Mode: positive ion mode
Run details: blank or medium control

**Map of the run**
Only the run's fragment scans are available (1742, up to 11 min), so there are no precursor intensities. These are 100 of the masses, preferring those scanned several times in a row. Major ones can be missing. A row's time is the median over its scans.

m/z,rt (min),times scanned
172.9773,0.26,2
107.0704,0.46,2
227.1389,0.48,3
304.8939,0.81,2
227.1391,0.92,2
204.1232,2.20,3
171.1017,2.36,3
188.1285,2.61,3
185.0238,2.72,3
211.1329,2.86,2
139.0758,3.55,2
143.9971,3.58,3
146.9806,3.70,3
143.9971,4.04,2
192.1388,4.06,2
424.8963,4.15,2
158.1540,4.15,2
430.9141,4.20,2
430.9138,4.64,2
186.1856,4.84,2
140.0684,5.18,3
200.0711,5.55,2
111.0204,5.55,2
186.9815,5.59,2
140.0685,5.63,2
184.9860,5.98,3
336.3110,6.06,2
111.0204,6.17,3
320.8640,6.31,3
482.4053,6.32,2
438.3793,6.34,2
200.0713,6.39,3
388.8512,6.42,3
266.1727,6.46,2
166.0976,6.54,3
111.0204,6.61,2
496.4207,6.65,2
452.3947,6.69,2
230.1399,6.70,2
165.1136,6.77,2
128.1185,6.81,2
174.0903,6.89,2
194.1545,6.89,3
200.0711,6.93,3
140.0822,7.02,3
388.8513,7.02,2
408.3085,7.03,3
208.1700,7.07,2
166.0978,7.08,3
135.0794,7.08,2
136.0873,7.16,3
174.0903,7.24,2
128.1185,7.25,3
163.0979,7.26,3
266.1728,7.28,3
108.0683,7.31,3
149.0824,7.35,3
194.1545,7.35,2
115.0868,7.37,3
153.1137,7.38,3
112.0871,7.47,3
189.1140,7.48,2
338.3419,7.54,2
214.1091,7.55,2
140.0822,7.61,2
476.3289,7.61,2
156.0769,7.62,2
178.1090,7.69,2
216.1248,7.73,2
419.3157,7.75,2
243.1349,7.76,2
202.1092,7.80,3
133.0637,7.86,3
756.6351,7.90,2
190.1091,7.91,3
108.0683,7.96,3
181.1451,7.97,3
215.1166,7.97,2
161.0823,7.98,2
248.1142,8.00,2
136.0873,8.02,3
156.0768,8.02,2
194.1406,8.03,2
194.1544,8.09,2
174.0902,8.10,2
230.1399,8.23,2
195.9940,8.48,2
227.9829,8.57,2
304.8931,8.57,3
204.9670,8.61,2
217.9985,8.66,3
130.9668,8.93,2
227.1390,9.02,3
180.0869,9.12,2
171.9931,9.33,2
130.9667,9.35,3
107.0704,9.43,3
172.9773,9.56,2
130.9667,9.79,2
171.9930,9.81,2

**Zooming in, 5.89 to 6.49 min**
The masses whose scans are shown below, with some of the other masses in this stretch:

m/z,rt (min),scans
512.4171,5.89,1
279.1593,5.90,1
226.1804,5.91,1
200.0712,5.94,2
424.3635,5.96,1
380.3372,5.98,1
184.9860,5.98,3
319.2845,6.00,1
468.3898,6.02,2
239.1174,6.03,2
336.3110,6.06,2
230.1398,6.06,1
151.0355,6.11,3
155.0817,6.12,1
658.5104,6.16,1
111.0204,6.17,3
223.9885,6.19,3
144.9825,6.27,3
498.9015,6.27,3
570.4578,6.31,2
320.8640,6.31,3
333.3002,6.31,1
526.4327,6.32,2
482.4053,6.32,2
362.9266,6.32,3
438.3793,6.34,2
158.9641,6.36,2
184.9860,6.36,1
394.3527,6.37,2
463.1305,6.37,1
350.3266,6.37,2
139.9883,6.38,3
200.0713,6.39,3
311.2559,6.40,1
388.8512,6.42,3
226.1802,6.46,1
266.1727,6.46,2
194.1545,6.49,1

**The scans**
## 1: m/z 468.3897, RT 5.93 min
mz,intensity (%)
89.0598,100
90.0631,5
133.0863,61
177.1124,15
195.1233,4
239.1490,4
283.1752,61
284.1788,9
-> Ion C24H54NO7+, likely [M+NH4]+ of C24H50O7; structure open. (p = 0.84). Likely class: Organooxygen compounds.
Possible structures for C24H50O7 [M+NH4]+ (probability): Hexaethylene glycol monododecyl ether, CCCCCCCCCCCCOCCOCCOCCOCCOCCOCCO, p=0.38; CCCCCCCCCCC(C)OCCOCCOCCOCCOCCOCCO (in silico), p=0.05; not listed, p=0.57
Peak formulas, by exact mass: 195.1233: C8H19O5+; 239.1490: C10H23O6+; 283.1752: C12H27O7+ loss of C12H27N

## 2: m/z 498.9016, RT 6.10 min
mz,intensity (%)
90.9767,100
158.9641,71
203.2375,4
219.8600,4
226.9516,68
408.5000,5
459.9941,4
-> Reads as salt cluster ion. (p = 0.96)

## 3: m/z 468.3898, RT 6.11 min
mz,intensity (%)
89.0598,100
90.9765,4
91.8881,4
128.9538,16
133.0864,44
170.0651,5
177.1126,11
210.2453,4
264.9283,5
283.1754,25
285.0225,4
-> Ion C24H54NO7+, likely [M+NH4]+ of C24H50O7; structure open. (p = 0.76). Likely class: Organooxygen compounds.
Possible structures for C24H50O7 [M+NH4]+ (probability): Hexaethylene glycol monododecyl ether, CCCCCCCCCCCCOCCOCCOCCOCCOCCOCCO, p=0.14; CCCCCCCCCCC(C)OCCOCCOCCOCCOCCOCCO (in silico), p=0.10; CC(C)CC(C)CC(CC(C)C)OCCOCCOCCOCCOCCOCCO, p=0.05; not listed, p=0.71
Peak formulas, by exact mass: 283.1754: C12H27O7+ loss of C12H27N

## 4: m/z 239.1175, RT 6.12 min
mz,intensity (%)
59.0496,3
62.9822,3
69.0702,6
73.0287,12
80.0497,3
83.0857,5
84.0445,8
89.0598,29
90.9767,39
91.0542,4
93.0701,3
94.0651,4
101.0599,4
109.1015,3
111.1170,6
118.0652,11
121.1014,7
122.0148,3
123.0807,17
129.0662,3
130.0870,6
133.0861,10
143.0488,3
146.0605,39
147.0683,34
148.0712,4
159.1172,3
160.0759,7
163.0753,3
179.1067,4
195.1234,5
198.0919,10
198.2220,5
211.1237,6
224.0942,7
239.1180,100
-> Ion C15H15N2O+, likely [M+H]+ of C15H14N2O; structure open. A better scan would help confirm this. (p = 0.75).
Peak formulas, by exact mass: 59.0496: C3H7O+ loss of C12H8N2; 69.0702: C5H9+ loss of C10H6N2O; 80.0497: C5H6N+ loss of C10H9NO; 84.0445: C4H6NO+ loss of C11H9N; 91.0542: C7H7+ loss of C8H8N2O; 93.0701: C7H9+ loss of C8H6N2O; 94.0651: C6H8N+ loss of C9H7NO; 118.0652: C8H8N+ loss of C7H7NO; 123.0807: C8H11O+ loss of C7H4N2; 143.0488: C10H7O+ loss of C5H8N2; 146.0605: C9H8NO+ loss of C6H7N; 147.0683: C9H9NO+•; 160.0759: C10H10NO+ loss of C5H5N; 198.0919: C13H12NO+ loss of C2H3N; 211.1237: C14H15N2+ loss of CO; 224.0942: C14H12N2O+•; 239.1180: C15H15N2O+ (precursor)

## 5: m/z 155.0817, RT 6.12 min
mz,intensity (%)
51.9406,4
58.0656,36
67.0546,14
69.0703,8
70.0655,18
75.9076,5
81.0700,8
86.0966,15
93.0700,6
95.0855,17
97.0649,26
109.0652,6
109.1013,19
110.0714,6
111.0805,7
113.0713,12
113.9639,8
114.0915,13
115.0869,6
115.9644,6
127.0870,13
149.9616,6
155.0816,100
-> Tentative composition C7H11N2O2+. (p = 0.67).
Peak formulas, by exact mass: 58.0656: C3H8N+ loss of C4H3NO2; 67.0546: C5H7+ loss of C2H4N2O2; 69.0703: C5H9+ loss of C2H2N2O2; 70.0655: C4H8N+ loss of C3H3NO2; 81.0700: C6H9+ loss of CH2N2O2; 97.0649: C6H9O+ loss of CH2N2O; 113.0713: C5H9N2O+ loss of C2H2O; 127.0870: C6H11N2O+ loss of CO; 155.0816: C7H11N2O2+ (precursor)

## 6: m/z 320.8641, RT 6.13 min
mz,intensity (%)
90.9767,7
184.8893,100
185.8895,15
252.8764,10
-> Reads as inorganic or metal-containing ion. (p = 0.80)

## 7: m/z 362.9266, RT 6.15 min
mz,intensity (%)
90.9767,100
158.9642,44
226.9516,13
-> Reads as salt cluster ion. (p = 0.94)

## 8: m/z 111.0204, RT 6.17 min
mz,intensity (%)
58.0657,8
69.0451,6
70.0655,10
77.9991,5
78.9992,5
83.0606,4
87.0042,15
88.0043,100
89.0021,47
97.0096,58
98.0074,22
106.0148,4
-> Not annotated.

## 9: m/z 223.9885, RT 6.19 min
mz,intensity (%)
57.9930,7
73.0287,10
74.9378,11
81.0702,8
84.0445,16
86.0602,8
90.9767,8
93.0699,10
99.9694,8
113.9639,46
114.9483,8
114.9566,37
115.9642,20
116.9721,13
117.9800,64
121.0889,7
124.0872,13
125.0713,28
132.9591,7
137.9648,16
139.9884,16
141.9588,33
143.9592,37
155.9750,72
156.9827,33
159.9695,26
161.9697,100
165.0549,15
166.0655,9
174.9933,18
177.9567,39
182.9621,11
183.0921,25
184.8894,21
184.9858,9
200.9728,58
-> Reads as inorganic or metal-containing ion. (p = 0.80)

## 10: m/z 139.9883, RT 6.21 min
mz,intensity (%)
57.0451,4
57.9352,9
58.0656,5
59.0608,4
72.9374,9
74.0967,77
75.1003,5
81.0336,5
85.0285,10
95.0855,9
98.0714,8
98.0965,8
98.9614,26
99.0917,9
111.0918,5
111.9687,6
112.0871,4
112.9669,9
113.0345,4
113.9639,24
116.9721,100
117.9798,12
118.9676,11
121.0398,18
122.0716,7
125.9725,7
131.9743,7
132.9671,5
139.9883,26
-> Reads as inorganic or metal-containing ion. A better scan would help confirm this. (p = 0.78)

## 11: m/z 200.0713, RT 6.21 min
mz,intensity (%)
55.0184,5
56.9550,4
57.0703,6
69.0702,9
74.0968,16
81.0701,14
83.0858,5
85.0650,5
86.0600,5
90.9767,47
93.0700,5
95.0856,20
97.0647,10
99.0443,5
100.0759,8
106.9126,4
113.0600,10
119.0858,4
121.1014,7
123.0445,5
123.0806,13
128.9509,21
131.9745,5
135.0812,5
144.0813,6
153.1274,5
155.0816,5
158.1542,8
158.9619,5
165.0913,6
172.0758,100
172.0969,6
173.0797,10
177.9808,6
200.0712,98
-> Mass differences fit CO to 172.0758. Low-mass fragments fit 144.0813 C10H10N+, 123.0806 C8H11O+, 121.1014 C9H13+.

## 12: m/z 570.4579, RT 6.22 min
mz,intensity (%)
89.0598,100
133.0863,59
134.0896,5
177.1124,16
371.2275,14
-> Ion C29H64NO9+, likely [M+NH4]+ of C29H60O9; structure open. (p = 0.96). Likely class: Organooxygen compounds.
Possible structures for C29H60O9 [M+NH4]+ (probability): CCCCCCCCCCCC(C)OCCOCCOCCOCCOCCOCCOCCOCCO, p=0.26; CCCCCCCCCCCCCOCCOCCOCCOCCOCCOCCOCCOCCO, p=0.14; CCCCCCCCCCC(CC)OCCOCCOCCOCCOCCOCCOCCOCCO (in silico), p=0.04; CCCCCCC(CCCCCC)OCCOCCOCCOCCOCCOCCOCCOCCO (in silico), p=0.03; not listed, p=0.53
Peak formulas, by exact mass: 89.0598: C4H9O2+; 133.0863: C6H13O3+; 177.1124: C8H17O4+; 371.2275: C16H35O9+ loss of C13H29N

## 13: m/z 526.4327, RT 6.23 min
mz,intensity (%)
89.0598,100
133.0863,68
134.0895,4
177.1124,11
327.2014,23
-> Ion C27H60NO8+, likely [M+NH4]+ of C27H56O8; structure open. (p = 0.99). Likely class: Organooxygen compounds.
Possible structures for C27H56O8 [M+NH4]+ (probability): CCCCCCCCCCCCCOCCOCCOCCOCCOCCOCCOCCO, p=0.19; CCCCCCCCCCCC(C)OCCOCCOCCOCCOCCOCCOCCO (in silico), p=0.10; not listed, p=0.71
Peak formulas, by exact mass: 327.2014: C14H31O8+ loss of C13H29N

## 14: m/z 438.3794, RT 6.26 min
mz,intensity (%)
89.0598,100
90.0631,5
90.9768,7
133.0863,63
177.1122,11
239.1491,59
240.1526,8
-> Ion C23H52NO6+, likely [M+NH4]+ of C23H48O6; structure open. (p = 0.90). Likely class: Organooxygen compounds.
Possible structures for C23H48O6 [M+NH4]+ (probability): 2-[2-[2-[2-(2-tridecoxyethoxy)ethoxy]ethoxy]ethoxy]ethanol, CCCCCCCCCCCCCOCCOCCOCCOCCOCCO, p=0.13; CCCCCCCCCCCC(C)OCCOCCOCCOCCOCCO (in silico), p=0.08; CCCCCCCC(CCCCC)OCCOCCOCCOCCOCCO, p=0.03; not listed, p=0.76
Peak formulas, by exact mass: 239.1491: C10H23O6+ loss of C13H29N

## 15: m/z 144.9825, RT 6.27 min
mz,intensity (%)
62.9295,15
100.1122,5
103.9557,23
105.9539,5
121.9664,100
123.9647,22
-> Reads as inorganic or metal-containing ion. (p = 0.80)

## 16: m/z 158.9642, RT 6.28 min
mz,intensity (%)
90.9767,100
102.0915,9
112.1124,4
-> Reads as salt cluster ion. (p = 0.80)

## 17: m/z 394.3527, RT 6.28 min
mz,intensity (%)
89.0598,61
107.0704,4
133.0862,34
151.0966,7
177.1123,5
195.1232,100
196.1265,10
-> Ion C21H48NO5+, likely [M+NH4]+ of C21H44O5; structure open. (p = 0.98). Likely class: Organooxygen compounds.
Possible structures for C21H44O5 [M+NH4]+ (probability): 2-[2-[2-(2-tridecoxyethoxy)ethoxy]ethoxy]ethanol, CCCCCCCCCCCCCOCCOCCOCCOCCO, p=0.13; 2-[2-[2-(2-tridecan-7-yloxyethoxy)ethoxy]ethoxy]ethanol, CCCCCCC(CCCCCC)OCCOCCOCCOCCO, p=0.06; CCCCCCCCCCCC(C)OCCOCCOCCOCCO (in silico), p=0.04; not listed, p=0.77
Peak formulas, by exact mass: 107.0704: C4H11O3+; 151.0966: C6H15O4+; 195.1232: C8H19O5+ loss of C13H29N

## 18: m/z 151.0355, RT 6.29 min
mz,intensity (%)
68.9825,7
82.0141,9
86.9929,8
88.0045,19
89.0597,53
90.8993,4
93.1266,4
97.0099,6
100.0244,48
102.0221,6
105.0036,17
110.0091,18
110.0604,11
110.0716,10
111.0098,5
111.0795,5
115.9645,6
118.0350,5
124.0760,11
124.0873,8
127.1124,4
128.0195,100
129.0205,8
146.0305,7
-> Probably not a sample metabolite as such: magnesium adduct ion, MgC5H7N2O2+. A better scan would help confirm this. (p = 0.80)

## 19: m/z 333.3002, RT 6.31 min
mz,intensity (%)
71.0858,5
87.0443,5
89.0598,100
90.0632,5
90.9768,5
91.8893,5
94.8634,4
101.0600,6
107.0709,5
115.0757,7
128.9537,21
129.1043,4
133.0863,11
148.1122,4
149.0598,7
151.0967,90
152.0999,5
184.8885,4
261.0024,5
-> Tentatively 2-[2-(2-tridecoxyethoxy)ethoxy]ethanol, CCCCCCCCCCCCCOCCOCCOCCO or a related isomer (C19H40O4, [M+H]+). (p = 0.68). Likely class: Organooxygen compounds.
Peak formulas, by exact mass: 71.0858: C5H11+; 87.0443: C4H7O2+; 101.0600: C5H9O2+; 107.0709: C4H11O3+; 115.0757: C6H11O2+; 151.0967: C6H15O4+ loss of C13H26

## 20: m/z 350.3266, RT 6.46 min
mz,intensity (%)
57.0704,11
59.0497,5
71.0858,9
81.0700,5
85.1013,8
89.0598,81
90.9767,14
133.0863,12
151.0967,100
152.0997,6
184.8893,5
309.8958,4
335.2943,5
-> Appears at about the same time as scan 19, and together they fit one molecule, C19H40O4, as [M+H]+ there and [M+NH4]+ here. The ion is then C19H44NO4+.
Possible structures for C19H40O4 [M+NH4]+ (probability): 2-[2-(2-tridecoxyethoxy)ethoxy]ethanol, CCCCCCCCCCCCCOCCOCCOCCO, p=0.50; 2-[2-(2-tridecan-2-yloxyethoxy)ethoxy]ethanol, CCCCCCCCCCCC(C)OCCOCCOCCO, p=0.09; not listed, p=0.41
Peak formulas, by exact mass: 57.0704: C4H9+; 59.0497: C3H7O+; 71.0858: C5H11+; 81.0700: C6H9+; 85.1013: C6H13+; 151.0967: C6H15O4+ loss of C13H29N

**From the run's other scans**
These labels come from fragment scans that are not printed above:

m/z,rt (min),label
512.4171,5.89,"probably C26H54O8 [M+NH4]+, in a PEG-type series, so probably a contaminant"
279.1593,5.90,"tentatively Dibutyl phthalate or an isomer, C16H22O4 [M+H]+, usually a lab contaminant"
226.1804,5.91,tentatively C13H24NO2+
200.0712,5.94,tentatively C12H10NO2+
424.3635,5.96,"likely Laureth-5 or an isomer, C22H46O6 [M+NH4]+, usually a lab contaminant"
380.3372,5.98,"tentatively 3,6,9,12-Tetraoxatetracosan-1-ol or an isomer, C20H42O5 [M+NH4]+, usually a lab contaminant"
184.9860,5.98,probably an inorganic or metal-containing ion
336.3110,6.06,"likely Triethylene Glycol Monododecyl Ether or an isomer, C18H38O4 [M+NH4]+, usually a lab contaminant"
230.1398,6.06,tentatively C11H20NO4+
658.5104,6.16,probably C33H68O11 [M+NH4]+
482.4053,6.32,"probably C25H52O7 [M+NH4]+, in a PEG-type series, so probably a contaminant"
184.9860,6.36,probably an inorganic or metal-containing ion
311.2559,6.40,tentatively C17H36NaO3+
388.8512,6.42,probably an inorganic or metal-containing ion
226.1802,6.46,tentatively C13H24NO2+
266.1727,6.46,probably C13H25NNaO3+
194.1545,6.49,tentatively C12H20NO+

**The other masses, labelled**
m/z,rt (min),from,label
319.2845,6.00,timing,"probably [M+H]+ of the molecule that gives 336.3110 (likely Triethylene Glycol Monododecyl Ether or an isomer), usually a lab contaminant"
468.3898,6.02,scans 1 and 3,"probably C24H50O7 [M+NH4]+, in a PEG-type series, so probably a contaminant"
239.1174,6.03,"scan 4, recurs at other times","probably C15H14N2O [M+H]+ (perhaps background, or a peak's tail)"
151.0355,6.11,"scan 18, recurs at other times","probably a magnesium adduct ion (perhaps background, or a peak's tail)"
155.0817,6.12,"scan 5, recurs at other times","tentatively C7H11N2O2+ (perhaps background, or a peak's tail)"
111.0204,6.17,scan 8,unassigned
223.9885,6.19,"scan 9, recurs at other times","probably an inorganic or metal-containing ion (perhaps background, or a peak's tail)"
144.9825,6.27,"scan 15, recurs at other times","probably an inorganic or metal-containing ion (perhaps background, or a peak's tail)"
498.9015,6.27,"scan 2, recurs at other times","probably a salt cluster ion (perhaps background, or a peak's tail)"
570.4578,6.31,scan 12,"probably C29H60O9 [M+NH4]+, in a PEG-type series, so probably a contaminant"
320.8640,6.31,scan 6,probably an inorganic or metal-containing ion
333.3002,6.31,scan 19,"tentatively 2-[2-(2-tridecoxyethoxy)ethoxy]ethanol or an isomer, C19H40O4 [M+H]+, usually a lab contaminant"
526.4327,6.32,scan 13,"probably C27H56O8 [M+NH4]+, in a PEG-type series, so probably a contaminant"
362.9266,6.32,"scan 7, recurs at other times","probably a salt cluster ion (perhaps background, or a peak's tail)"
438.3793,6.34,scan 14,"probably C23H48O6 [M+NH4]+, in a PEG-type series, so probably a contaminant"
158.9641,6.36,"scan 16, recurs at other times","probably a salt cluster ion (perhaps background, or a peak's tail)"
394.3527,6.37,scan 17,"probably C21H44O5 [M+NH4]+, in a PEG-type series, so probably a contaminant"
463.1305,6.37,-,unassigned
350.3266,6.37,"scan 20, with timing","probably [M+NH4]+ of the molecule that gives 333.3002 (tentatively 2-[2-(2-tridecoxyethoxy)ethoxy]ethanol or an isomer), usually a lab contaminant"
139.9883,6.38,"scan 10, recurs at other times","probably an inorganic or metal-containing ion (perhaps background, or a peak's tail)"
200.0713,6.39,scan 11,unassigned

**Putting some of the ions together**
- At 6.06 min, 2 masses probably come from one molecule, likely Triethylene Glycol Monododecyl Ether or an isomer (C18H38O4), usually a lab contaminant: 336.3110 [M+NH4]+ and 319.2845 [M+H]+.
- At 6.31 min, 2 masses probably come from one molecule, tentatively 2-[2-(2-tridecoxyethoxy)ethoxy]ethanol or an isomer (C19H40O4), usually a lab contaminant: 333.3002 [M+H]+ and 350.3266 [M+NH4]+.